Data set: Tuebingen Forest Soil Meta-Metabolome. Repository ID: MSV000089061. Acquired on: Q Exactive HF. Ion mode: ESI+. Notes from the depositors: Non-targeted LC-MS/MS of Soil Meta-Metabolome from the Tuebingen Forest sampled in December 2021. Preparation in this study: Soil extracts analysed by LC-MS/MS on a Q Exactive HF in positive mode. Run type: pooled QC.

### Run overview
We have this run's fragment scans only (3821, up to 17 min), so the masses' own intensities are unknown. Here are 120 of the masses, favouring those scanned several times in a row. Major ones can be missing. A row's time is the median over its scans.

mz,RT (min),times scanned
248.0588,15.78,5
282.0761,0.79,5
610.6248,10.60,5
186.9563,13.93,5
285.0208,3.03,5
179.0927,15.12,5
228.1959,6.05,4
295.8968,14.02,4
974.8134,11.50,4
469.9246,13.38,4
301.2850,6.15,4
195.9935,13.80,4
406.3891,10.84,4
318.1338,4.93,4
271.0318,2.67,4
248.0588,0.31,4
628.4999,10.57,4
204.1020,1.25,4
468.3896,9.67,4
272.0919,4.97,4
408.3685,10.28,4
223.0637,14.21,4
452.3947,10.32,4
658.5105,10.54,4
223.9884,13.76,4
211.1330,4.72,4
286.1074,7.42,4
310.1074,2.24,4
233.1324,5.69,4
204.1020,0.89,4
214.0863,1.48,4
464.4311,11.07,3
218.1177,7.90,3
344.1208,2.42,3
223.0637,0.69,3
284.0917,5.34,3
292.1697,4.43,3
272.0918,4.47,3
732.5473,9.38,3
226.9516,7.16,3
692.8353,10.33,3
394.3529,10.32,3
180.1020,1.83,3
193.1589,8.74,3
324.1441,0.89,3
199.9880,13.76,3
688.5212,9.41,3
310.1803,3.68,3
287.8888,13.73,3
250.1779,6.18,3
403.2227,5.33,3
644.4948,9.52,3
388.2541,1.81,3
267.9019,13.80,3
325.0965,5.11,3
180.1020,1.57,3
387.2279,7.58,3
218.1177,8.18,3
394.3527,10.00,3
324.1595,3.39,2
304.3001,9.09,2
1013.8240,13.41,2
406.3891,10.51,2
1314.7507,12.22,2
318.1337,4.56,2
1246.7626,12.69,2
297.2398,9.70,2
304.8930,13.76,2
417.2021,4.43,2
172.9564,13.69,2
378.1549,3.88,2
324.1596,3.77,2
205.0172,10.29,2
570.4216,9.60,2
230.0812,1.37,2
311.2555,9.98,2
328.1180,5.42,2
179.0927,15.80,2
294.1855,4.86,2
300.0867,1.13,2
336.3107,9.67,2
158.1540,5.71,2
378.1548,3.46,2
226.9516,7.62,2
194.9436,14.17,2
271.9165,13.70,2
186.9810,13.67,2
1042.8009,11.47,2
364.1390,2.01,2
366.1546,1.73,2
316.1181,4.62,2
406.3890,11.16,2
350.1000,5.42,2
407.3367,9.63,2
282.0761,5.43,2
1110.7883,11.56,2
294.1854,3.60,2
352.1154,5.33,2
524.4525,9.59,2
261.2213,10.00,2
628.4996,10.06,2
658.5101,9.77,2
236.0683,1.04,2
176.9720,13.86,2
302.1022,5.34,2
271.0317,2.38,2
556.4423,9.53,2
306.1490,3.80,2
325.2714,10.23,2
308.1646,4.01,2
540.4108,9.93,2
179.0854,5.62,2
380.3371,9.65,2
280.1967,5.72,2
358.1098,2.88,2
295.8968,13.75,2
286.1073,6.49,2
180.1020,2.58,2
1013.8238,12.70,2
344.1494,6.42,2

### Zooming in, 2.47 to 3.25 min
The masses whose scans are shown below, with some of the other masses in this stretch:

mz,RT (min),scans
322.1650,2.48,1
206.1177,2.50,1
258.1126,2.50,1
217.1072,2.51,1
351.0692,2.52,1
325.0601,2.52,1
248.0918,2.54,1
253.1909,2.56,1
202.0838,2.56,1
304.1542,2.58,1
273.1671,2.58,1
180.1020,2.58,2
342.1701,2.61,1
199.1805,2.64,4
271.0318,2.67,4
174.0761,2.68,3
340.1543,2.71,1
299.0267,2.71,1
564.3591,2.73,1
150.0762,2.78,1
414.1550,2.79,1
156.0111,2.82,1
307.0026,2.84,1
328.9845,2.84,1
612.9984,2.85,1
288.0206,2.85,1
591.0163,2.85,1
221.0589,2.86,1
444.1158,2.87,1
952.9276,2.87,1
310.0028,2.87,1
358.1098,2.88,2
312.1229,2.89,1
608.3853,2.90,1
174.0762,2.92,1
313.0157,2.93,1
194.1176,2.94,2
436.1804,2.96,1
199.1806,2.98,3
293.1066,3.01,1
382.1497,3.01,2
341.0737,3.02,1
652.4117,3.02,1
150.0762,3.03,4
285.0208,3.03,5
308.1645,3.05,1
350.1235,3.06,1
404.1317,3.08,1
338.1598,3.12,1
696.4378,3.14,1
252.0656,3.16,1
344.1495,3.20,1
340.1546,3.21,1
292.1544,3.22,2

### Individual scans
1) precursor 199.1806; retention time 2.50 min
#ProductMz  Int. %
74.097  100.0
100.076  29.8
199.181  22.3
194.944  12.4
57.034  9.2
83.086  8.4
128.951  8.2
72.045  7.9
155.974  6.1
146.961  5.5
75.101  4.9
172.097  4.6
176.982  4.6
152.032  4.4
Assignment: Ion C11H23N2O+, likely [M+H]+ of C11H22N2O; structure open.
Possible structures for C11H22N2O [M+H]+ (probability):
  3-cyclohexyl-1,1-diethylurea, CCN(CC)C(=O)NC1CCCCC1 45%
  none of these 55%
Peak assignments:
  57.034 C3H5O+
  72.045 C3H6NO+
  74.097 C4H12N+
  83.086 C6H11+
  100.076 C5H10NO+ loss of C6H13N
  199.181 C11H23N2O+ precursor

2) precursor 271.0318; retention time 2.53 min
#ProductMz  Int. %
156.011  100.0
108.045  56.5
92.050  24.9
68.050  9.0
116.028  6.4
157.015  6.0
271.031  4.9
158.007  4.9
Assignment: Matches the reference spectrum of sulfamethizole. Formula C9H10N4O2S2, ion [M+H]+, structure Cc1nnc(NS(=O)(=O)c2ccc(N)cc2)s1.
Peak assignments:
  68.050 C4H6N+
  92.050 C6H6N+
  108.045 C6H6NO+
  116.028 C3H6N3S+
  156.011 C6H6NO2S+
  271.031 C9H11N4O2S2+ precursor

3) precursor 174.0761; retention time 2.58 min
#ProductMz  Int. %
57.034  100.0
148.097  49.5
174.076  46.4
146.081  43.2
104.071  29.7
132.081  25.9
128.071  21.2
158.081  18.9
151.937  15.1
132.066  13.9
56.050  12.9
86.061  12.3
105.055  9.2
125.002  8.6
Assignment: The ion is C7H12NO4+.
Peak assignments:
  56.050 C3H6N+
  57.034 C3H5O+
  86.061 C4H8NO+ loss of C3H4O3
  104.071 C4H10NO2+ loss of C3H2O2
  105.055 C4H9O3+ loss of C3H3NO
  128.071 C6H10NO2+ loss of CH2O2
  132.066 C5H10NO3+ loss of C2H2O
  146.081 C6H12NO3+ loss of CO
  174.076 C7H12NO4+ precursor

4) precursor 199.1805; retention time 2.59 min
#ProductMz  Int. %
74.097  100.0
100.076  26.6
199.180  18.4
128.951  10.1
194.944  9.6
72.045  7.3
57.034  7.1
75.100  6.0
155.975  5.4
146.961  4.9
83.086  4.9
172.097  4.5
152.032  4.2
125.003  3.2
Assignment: Ion C11H23N2O+, likely [M+H]+ of C11H22N2O; structure open. Likely class: Organic carbonic acids and derivatives.
Possible structures for C11H22N2O [M+H]+ (probability):
  3-cyclohexyl-1,1-diethylurea, CCN(CC)C(=O)NC1CCCCC1 45%
  none of these 55%
Peak assignments:
  57.034 C3H5O+
  72.045 C3H6NO+
  74.097 C4H12N+
  83.086 C6H11+
  100.076 C5H10NO+ loss of C6H13N
  199.180 C11H23N2O+ precursor

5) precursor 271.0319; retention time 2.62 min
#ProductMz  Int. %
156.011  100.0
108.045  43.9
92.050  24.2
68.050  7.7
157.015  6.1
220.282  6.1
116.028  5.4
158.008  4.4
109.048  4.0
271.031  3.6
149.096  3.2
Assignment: sulfamethizole, C9H10N4O2S2, [M+H]+, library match (level 2). SMILES Cc1nnc(NS(=O)(=O)c2ccc(N)cc2)s1.
Peak assignments:
  68.050 C4H6N+
  92.050 C6H6N+
  108.045 C6H6NO+
  116.028 C3H6N3S+
  156.011 C6H6NO2S+
  271.031 C9H11N4O2S2+ precursor

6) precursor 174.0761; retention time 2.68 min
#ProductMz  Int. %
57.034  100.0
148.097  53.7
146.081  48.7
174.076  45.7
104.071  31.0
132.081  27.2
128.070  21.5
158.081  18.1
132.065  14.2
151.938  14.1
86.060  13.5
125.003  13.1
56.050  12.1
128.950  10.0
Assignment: The ion is C7H12NO4+.
Peak assignments:
  56.050 C3H6N+
  57.034 C3H5O+
  86.060 C4H8NO+ loss of C3H4O3
  104.071 C4H10NO2+ loss of C3H2O2
  128.070 C6H10NO2+ loss of CH2O2
  132.065 C5H10NO3+ loss of C2H2O
  146.081 C6H12NO3+ loss of CO
  174.076 C7H12NO4+ precursor

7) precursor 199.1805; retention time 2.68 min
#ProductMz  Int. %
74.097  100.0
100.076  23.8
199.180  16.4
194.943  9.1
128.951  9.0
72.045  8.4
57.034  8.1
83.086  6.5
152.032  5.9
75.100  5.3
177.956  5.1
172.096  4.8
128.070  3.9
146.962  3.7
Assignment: Ion C11H23N2O+, likely [M+H]+ of C11H22N2O; structure open. Likely class: Organic carbonic acids and derivatives.
Possible structures for C11H22N2O [M+H]+ (probability):
  3-cyclohexyl-1,1-diethylurea, CCN(CC)C(=O)NC1CCCCC1 45%
  none of these 55%
Peak assignments:
  57.034 C3H5O+
  72.045 C3H6NO+
  74.097 C4H12N+
  83.086 C6H11+
  100.076 C5H10NO+ loss of C6H13N
  199.180 C11H23N2O+ precursor

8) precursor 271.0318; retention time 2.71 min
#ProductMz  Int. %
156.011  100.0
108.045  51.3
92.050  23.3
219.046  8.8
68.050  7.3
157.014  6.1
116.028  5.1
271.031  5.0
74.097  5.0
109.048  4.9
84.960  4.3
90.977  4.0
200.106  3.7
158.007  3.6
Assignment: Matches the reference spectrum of sulfamethizole. Formula C9H10N4O2S2, ion [M+H]+, structure Cc1nnc(NS(=O)(=O)c2ccc(N)cc2)s1.
Peak assignments:
  92.050 C6H6N+
  108.045 C6H6NO+
  116.028 C3H6N3S+
  156.011 C6H6NO2S+
  271.031 C9H11N4O2S2+ precursor

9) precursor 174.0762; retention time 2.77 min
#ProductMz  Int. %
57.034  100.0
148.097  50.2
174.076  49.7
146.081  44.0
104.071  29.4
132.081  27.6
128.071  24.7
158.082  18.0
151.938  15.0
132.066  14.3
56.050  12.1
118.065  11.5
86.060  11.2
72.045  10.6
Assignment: The ion is C7H12NO4+.
Peak assignments:
  56.050 C3H6N+
  57.034 C3H5O+
  72.045 C3H6NO+
  86.060 C4H8NO+ loss of C3H4O3
  104.071 C4H10NO2+ loss of C3H2O2
  128.071 C6H10NO2+ loss of CH2O2
  132.066 C5H10NO3+ loss of C2H2O
  146.081 C6H12NO3+ loss of CO
  174.076 C7H12NO4+ precursor

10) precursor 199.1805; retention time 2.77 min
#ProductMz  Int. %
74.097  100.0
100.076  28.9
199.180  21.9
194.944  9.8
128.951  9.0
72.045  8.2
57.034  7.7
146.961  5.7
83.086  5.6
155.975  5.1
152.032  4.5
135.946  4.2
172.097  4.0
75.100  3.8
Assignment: Ion C11H23N2O+, likely [M+H]+ of C11H22N2O; structure open.
Possible structures for C11H22N2O [M+H]+ (probability):
  3-cyclohexyl-1,1-diethylurea, CCN(CC)C(=O)NC1CCCCC1 45%
  none of these 55%
Peak assignments:
  57.034 C3H5O+
  72.045 C3H6NO+
  74.097 C4H12N+
  83.086 C6H11+
  100.076 C5H10NO+ loss of C6H13N
  199.180 C11H23N2O+ precursor

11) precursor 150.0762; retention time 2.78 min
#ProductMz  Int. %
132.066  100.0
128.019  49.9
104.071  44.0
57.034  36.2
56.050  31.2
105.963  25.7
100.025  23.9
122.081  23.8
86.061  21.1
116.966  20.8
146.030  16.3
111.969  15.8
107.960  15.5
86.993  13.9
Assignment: Ion C5H12NO4+, likely [M+H]+ of C5H11NO4; structure open.
Peak assignments:
  56.050 C3H6N+ loss of C2H6O4
  57.034 C3H5O+ loss of C2H7NO3
  86.061 C4H8NO+ loss of CH2O2 + H2O
  104.071 C4H10NO2+ loss of CH2O2
  122.081 C4H12NO3+ loss of CO
  132.066 C5H10NO3+ loss of H2O

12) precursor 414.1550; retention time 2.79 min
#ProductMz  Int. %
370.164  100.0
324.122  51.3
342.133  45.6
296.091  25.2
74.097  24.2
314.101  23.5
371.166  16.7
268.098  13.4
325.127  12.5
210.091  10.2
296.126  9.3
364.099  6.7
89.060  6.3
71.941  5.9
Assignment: Ion formula probably C22H24NO7+.

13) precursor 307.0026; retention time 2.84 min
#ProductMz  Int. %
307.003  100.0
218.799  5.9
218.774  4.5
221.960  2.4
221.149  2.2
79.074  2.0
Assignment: The ion is C10H9ClN4NaO2S+. This ion alone may not settle the call.

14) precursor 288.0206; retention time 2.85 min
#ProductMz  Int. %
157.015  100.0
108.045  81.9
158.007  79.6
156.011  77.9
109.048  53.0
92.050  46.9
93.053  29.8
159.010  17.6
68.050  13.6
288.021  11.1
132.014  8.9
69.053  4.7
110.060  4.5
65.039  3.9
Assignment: The ion is C10H11ClN3O3S+.
Peak assignments:
  68.050 C4H6N+
  92.050 C6H6N+
  108.045 C6H6NO+
  110.060 C6H8NO+
  156.011 C6H6NO2S+
  288.021 C10H11ClN3O3S+ precursor

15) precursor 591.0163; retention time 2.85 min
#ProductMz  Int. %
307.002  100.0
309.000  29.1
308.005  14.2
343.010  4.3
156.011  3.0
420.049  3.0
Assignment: The ion is C20H18Cl2N8NaO4S2+.

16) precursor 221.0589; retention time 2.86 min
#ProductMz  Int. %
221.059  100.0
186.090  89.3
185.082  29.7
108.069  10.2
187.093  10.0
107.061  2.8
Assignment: Ion C10H10ClN4+, likely [M+H]+ of C10H9ClN4; structure open.
Possible structures for C10H9ClN4 [M+H]+ (probability):
  4-N-(6-chloropyridazin-3-yl)benzene-1,4-diamine, Nc1ccc(Nc2ccc(Cl)nn2)cc1 15%
  4-N-(5-chloropyrimidin-2-yl)benzene-1,4-diamine, Nc1ccc(Nc2ncc(Cl)cn2)cc1 4%
  Nc1ccc(Nc2nccc(Cl)n2)cc1 (in silico) 3%
  none of these 78%
Peak assignments:
  108.069 C6H8N2+•
  185.082 C10H9N4+ loss of HCl
  186.090 C10H10N4+•
  221.059 C10H10ClN4+ precursor

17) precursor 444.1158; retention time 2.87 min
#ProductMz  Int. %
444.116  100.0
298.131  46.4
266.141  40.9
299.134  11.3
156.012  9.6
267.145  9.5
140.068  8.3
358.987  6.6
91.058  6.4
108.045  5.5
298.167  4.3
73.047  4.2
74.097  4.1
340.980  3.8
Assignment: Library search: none. No formula scored well. By mass alone: 108.045 C6H6NO+, 74.097 C4H12N+.

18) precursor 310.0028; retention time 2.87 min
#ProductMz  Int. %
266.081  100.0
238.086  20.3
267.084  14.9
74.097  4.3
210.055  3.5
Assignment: The ion is C10H10ClN3NaO3S+. This ion alone may not settle the call. Some main peaks are unassigned, so the spectrum may be mixed.

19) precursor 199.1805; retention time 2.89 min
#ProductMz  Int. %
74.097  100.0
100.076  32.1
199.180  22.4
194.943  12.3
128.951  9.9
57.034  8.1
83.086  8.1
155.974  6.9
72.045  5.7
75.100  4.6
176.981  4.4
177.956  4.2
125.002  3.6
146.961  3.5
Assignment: Ion C11H23N2O+, likely [M+H]+ of C11H22N2O; structure open. Likely class: Organic carbonic acids and derivatives.
Possible structures for C11H22N2O [M+H]+ (probability):
  3-cyclohexyl-1,1-diethylurea, CCN(CC)C(=O)NC1CCCCC1 45%
  none of these 55%
Peak assignments:
  57.034 C3H5O+
  72.045 C3H6NO+
  74.097 C4H12N+
  83.086 C6H11+
  100.076 C5H10NO+ loss of C6H13N
  199.180 C11H23N2O+ precursor

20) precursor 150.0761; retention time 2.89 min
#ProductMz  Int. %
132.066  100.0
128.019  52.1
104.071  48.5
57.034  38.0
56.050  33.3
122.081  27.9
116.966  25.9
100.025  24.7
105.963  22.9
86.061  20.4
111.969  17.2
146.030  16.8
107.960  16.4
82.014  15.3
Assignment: Ion C5H12NO4+, likely [M+H]+ of C5H11NO4; structure open.
Peak assignments:
  56.050 C3H6N+ loss of C2H6O4
  57.034 C3H5O+ loss of C2H7NO3
  86.061 C4H8NO+ loss of CH2O2 + H2O
  104.071 C4H10NO2+ loss of CH2O2
  122.081 C4H12NO3+ loss of CO
  132.066 C5H10NO3+ loss of H2O

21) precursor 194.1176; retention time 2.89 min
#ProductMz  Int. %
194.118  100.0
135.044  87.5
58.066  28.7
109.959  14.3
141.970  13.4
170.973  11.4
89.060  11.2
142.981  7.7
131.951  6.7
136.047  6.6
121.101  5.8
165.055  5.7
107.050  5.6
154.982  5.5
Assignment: The ion is C11H16NO2+.
Peak assignments:
  58.066 C3H8N+
  107.050 C7H7O+ loss of C4H9NO
  121.101 C9H13+ loss of C2H3NO2
  135.044 C8H7O2+ loss of C3H9N
  194.118 C11H16NO2+ precursor

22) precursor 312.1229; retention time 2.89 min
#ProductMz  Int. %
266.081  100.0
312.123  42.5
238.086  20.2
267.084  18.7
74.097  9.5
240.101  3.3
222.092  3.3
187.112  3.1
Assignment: Ion C18H18NO4+, likely [M+H]+ of C18H17NO4; structure open.
Peak assignments:
  238.086 C15H12NO2+ loss of C3H6O2
  266.081 C16H12NO3+ loss of C2H6O
  312.123 C18H18NO4+ precursor

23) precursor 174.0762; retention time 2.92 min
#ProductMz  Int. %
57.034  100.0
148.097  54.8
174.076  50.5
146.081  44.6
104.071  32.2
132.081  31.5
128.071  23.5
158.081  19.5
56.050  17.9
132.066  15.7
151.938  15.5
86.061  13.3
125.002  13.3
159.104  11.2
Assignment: The ion is C7H12NO4+.
Peak assignments:
  56.050 C3H6N+
  57.034 C3H5O+
  86.061 C4H8NO+ loss of C3H4O3
  104.071 C4H10NO2+ loss of C3H2O2
  128.071 C6H10NO2+ loss of CH2O2
  132.066 C5H10NO3+ loss of C2H2O
  146.081 C6H12NO3+ loss of CO
  174.076 C7H12NO4+ precursor

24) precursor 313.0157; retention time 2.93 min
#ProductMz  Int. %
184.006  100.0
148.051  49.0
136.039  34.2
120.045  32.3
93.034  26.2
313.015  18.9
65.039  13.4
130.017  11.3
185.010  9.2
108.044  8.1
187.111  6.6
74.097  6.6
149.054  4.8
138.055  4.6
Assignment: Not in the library, but it fragments like Sulfaclozine (Nc1ccc(S(=O)(=O)Nc2cncc(Cl)n2)cc1) offset by +27.9949 = +CO. Ion C11H10ClN4O3S+, neutral C11H9ClN4O3S. The scaffold is a hypothesis.
Peak assignments:
  65.039 C5H5+
  93.034 C6H5O+
  108.044 C6H6NO+
  120.045 C7H6NO+
  130.017 C4H5ClN3+
  136.039 C7H6NO2+
  138.055 C7H8NO2+
  148.051 C7H6N3O+
  184.006 C7H6NO3S+
  313.015 C11H10ClN4O3S+ precursor

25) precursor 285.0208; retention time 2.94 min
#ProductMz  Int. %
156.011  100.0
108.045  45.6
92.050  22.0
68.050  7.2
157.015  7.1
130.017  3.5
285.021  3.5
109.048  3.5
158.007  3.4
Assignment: [M+H]+ of C10H9ClN4O2S: Sulfachloropyridazine, Nc1ccc(S(=O)(=O)Nc2ccc(Cl)nn2)cc1. Likely class: Benzene and substituted derivatives.
Possible structures for C10H9ClN4O2S [M+H]+ (probability):
  Sulfachloropyridazine, Nc1ccc(S(=O)(=O)Nc2ccc(Cl)nn2)cc1 91%
  Sulfaclozine, Nc1ccc(S(=O)(=O)Nc2cncc(Cl)n2)cc1 4%
  none of these 5%
Peak assignments:
  68.050 C4H6N+
  92.050 C6H6N+
  108.045 C6H6NO+
  156.011 C6H6NO2S+
  285.021 C10H10ClN4O2S+ precursor

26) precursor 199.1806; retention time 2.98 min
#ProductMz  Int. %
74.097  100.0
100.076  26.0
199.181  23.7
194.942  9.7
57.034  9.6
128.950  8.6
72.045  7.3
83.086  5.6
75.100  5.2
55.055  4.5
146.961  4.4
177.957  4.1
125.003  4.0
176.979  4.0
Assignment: Ion C11H23N2O+, likely [M+H]+ of C11H22N2O; structure open. Likely class: Organic carbonic acids and derivatives.
Possible structures for C11H22N2O [M+H]+ (probability):
  3-cyclohexyl-1,1-diethylurea, CCN(CC)C(=O)NC1CCCCC1 45%
  none of these 55%
Peak assignments:
  55.055 C4H7+
  57.034 C3H5O+
  72.045 C3H6NO+
  74.097 C4H12N+
  83.086 C6H11+
  100.076 C5H10NO+ loss of C6H13N
  199.181 C11H23N2O+ precursor

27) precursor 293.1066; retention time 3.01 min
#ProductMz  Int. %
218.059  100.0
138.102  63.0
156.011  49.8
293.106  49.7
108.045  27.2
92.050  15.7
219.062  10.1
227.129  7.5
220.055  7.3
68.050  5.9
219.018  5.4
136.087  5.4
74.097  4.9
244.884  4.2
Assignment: Ion C13H17N4O2S+, likely [M+H]+ of C13H16N4O2S; structure open.
Possible structures for C13H16N4O2S [M+H]+ (probability):
  4-amino-N-(4,5,6-trimethylpyrimidin-2-yl)benzenesulfonamide, Cc1nc(NS(=O)(=O)c2ccc(N)cc2)nc(C)c1C 18%
  CCc1cc(C)nc(NS(=O)(=O)c2ccc(N)cc2)n1 8%
  none of these 74%
Peak assignments:
  68.050 C4H6N+
  74.097 C4H12N+
  92.050 C6H6N+
  108.045 C6H6NO+
  136.087 C7H10N3+
  138.102 C7H12N3+
  156.011 C6H6NO2S+
  220.055 C10H10N3OS+ loss of C3H7NO
  227.129 C13H15N4+ loss of H2O2S
  293.106 C13H17N4O2S+ precursor

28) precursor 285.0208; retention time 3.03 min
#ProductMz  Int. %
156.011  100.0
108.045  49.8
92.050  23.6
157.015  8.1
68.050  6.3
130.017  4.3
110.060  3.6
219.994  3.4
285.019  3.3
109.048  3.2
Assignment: Sulfachloropyridazine, C10H9ClN4O2S, [M+H]+, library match (level 2). SMILES Nc1ccc(S(=O)(=O)Nc2ccc(Cl)nn2)cc1 The isomer Sulfaclozine (Nc1ccc(S(=O)(=O)Nc2cncc(Cl)n2)cc1) fits about as well.
Peak assignments:
  68.050 C4H6N+
  92.050 C6H6N+
  108.045 C6H6NO+
  110.060 C6H8NO+
  130.017 C4H5ClN3+
  156.011 C6H6NO2S+
  285.019 C10H10ClN4O2S+ precursor

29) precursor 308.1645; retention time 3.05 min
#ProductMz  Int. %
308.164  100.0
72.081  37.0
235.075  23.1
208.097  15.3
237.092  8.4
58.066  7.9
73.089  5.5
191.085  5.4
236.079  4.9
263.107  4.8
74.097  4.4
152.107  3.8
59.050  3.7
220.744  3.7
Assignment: Ion formula probably C20H22NO2+.
Peak assignments:
  58.066 C3H8N+
  59.050 C3H7O+
  72.081 C4H10N+
  74.097 C4H12N+
  152.107 C9H14NO+
  191.085 C15H11+
  235.075 C16H11O2+ loss of C4H11N
  237.092 C16H13O2+ loss of C4H9N
  263.107 C18H15O2+ loss of C2H7N
  308.164 C20H22NO2+ precursor

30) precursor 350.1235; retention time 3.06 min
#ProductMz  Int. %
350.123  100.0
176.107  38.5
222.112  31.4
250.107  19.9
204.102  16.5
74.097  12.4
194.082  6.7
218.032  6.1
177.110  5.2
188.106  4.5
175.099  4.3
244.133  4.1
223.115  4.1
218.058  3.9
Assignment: Ion formula probably C17H20NO7+.
Peak assignments:
  74.097 C4H12N+
  175.099 C11H13NO+•
  176.107 C11H14NO+
  194.082 C10H12NO3+
  204.102 C12H14NO2+
  218.058 C12H10O4+•
  222.112 C12H16NO3+
  244.133 C15H18NO2+
  250.107 C13H16NO4+
  350.123 C17H20NO7+ precursor

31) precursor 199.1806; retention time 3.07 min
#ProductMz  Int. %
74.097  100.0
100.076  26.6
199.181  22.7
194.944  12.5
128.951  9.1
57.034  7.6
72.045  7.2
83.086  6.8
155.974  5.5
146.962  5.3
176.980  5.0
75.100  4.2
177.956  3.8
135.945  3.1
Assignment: Ion C11H23N2O+, likely [M+H]+ of C11H22N2O; structure open.
Possible structures for C11H22N2O [M+H]+ (probability):
  3-cyclohexyl-1,1-diethylurea, CCN(CC)C(=O)NC1CCCCC1 45%
  none of these 55%
Peak assignments:
  57.034 C3H5O+
  72.045 C3H6NO+
  74.097 C4H12N+
  83.086 C6H11+
  100.076 C5H10NO+ loss of C6H13N
  199.181 C11H23N2O+ precursor

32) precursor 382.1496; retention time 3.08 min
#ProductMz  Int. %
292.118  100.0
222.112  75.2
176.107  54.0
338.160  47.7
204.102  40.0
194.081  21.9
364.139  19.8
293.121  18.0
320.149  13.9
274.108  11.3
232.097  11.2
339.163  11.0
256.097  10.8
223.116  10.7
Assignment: Ion C18H24NO8+, likely [M+H]+ of C18H23NO8; structure open.
Peak assignments:
  176.107 C11H14NO+
  194.081 C10H12NO3+
  204.102 C12H14NO2+
  222.112 C12H16NO3+
  232.097 C13H14NO3+
  256.097 C15H14NO3+
  274.108 C15H16NO4+
  292.118 C15H18NO5+ loss of C3H6O3
  320.149 C17H22NO5+ loss of CH2O3
  338.160 C17H24NO6+ loss of CO2
  364.139 C18H22NO7+ loss of H2O

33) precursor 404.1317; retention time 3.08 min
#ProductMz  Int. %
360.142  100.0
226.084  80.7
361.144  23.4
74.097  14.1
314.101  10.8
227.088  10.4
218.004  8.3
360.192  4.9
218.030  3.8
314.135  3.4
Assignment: Appears at about the same time as scan 32, and the two masses fit one molecule, C18H23NO8, as [M+H]+ there and [M+Na]+ here. So this ion is probably C18H23NNaO8+.
Peak assignments:
  74.097 C4H12N+
  226.084 C12H13NNaO2+
  314.101 C15H17NNaO5+ loss of C3H6O3
  360.142 C17H23NNaO6+ loss of CO2

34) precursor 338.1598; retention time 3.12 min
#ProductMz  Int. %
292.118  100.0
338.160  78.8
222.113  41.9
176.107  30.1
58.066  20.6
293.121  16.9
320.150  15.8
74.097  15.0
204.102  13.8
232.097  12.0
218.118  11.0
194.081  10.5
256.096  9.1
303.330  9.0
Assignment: Ion formula probably C17H24NO6+. This scan alone may not settle the call.
Peak assignments:
  176.107 C11H14NO+
  194.081 C10H12NO3+
  204.102 C12H14NO2+
  218.118 C13H16NO2+
  222.113 C12H16NO3+
  232.097 C13H14NO3+
  292.118 C15H18NO5+ loss of C2H6O
  320.150 C17H22NO5+ loss of H2O
  338.160 C17H24NO6+ precursor

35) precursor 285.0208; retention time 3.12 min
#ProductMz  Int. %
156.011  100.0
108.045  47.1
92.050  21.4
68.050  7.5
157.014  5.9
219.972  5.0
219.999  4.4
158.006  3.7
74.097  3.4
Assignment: [M+H]+, C10H9ClN4O2S, O=S(=O)(Nc1ccc(Cl)nn1)c1ccc(N)cc1, Sulfachloropyridazine [level 2] Alternative with the same formula: Sulfaclozine (Nc1ccc(S(=O)(=O)Nc2cncc(Cl)n2)cc1).
Peak assignments:
  68.050 C4H6N+
  92.050 C6H6N+
  108.045 C6H6NO+
  156.011 C6H6NO2S+

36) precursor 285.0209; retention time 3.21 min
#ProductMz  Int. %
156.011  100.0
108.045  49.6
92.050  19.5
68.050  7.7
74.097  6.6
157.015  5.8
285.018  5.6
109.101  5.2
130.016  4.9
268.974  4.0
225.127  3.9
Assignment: Sulfachloropyridazine, C10H9ClN4O2S, [M+H]+, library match (level 2). SMILES n1nc(NS(=O)(=O)c2ccc(N)cc2)ccc1Cl The spectrum does not separate it from Sulfaclozine (Nc1ccc(S(=O)(=O)Nc2cncc(Cl)n2)cc1).
Peak assignments:
  68.050 C4H6N+
  92.050 C6H6N+
  108.045 C6H6NO+
  130.016 C4H5ClN3+
  156.011 C6H6NO2S+
  285.018 C10H10ClN4O2S+ precursor

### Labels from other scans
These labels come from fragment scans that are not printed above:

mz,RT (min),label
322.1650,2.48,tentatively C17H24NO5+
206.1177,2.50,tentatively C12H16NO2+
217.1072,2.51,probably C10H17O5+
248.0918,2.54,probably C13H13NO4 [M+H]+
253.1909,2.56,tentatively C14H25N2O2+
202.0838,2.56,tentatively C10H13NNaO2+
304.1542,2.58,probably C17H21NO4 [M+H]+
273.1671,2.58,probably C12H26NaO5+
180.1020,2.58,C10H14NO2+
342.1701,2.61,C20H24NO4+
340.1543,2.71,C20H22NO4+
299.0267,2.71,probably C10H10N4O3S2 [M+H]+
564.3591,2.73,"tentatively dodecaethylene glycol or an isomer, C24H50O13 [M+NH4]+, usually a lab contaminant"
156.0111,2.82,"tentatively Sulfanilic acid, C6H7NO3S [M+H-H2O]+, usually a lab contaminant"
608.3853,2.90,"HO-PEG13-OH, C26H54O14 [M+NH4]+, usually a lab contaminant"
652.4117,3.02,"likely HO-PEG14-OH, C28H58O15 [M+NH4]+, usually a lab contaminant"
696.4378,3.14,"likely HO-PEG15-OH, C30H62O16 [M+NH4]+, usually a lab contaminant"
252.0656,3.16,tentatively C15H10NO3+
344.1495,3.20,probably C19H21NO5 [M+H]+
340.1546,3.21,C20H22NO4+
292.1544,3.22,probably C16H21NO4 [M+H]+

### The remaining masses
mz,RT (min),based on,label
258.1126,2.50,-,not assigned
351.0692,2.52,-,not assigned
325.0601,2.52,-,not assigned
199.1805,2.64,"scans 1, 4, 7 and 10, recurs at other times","probably C11H22N2O [M+H]+ (perhaps background, or a peak's tail)"
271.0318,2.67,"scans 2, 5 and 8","putatively sulfamethizole, C9H10N4O2S2 [M+H]+, often an added standard"
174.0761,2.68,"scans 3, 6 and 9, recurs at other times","C7H12NO4+ (perhaps background, or a peak's tail)"
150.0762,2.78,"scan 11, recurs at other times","probably C5H11NO4 [M+H]+ (perhaps background, or a peak's tail)"
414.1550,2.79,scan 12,tentatively C22H24NO7+
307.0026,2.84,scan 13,probably C10H9ClN4NaO2S+
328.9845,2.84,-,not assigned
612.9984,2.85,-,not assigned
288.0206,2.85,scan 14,C10H11ClN3O3S+
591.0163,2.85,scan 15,C20H18Cl2N8NaO4S2+
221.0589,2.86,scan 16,probably C10H9ClN4 [M+H]+
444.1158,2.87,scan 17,not assigned
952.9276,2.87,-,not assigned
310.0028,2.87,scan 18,probably C10H10ClN3NaO3S+ (the spectrum may be mixed)
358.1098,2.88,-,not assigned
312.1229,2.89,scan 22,probably C18H17NO4 [M+H]+
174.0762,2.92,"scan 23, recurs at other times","C7H12NO4+ (perhaps background, or a peak's tail)"
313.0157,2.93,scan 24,C11H10ClN4O3S+
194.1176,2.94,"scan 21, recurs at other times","C11H16NO2+ (perhaps background, or a peak's tail)"
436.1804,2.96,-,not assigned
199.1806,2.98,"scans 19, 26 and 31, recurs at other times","probably C11H22N2O [M+H]+ (perhaps background, or a peak's tail)"
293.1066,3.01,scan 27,probably C13H16N4O2S [M+H]+
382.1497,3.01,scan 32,probably C18H23NO8 [M+H]+
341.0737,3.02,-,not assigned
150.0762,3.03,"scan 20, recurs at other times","probably C5H11NO4 [M+H]+ (perhaps background, or a peak's tail)"
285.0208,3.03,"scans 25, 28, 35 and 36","Sulfachloropyridazine, C10H9ClN4O2S [M+H]+, often an added standard"
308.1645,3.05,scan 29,tentatively C20H22NO2+
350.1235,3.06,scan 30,tentatively C17H20NO7+
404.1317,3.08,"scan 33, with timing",probably [M+Na]+ of the molecule that gives 382.1497 (C18H23NO8)
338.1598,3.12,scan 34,tentatively C17H24NO6+

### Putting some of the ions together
- At 3.01 min, 2 masses probably come from one molecule, C18H23NO8: 382.1497 [M+H]+ and 404.1317 [M+Na]+.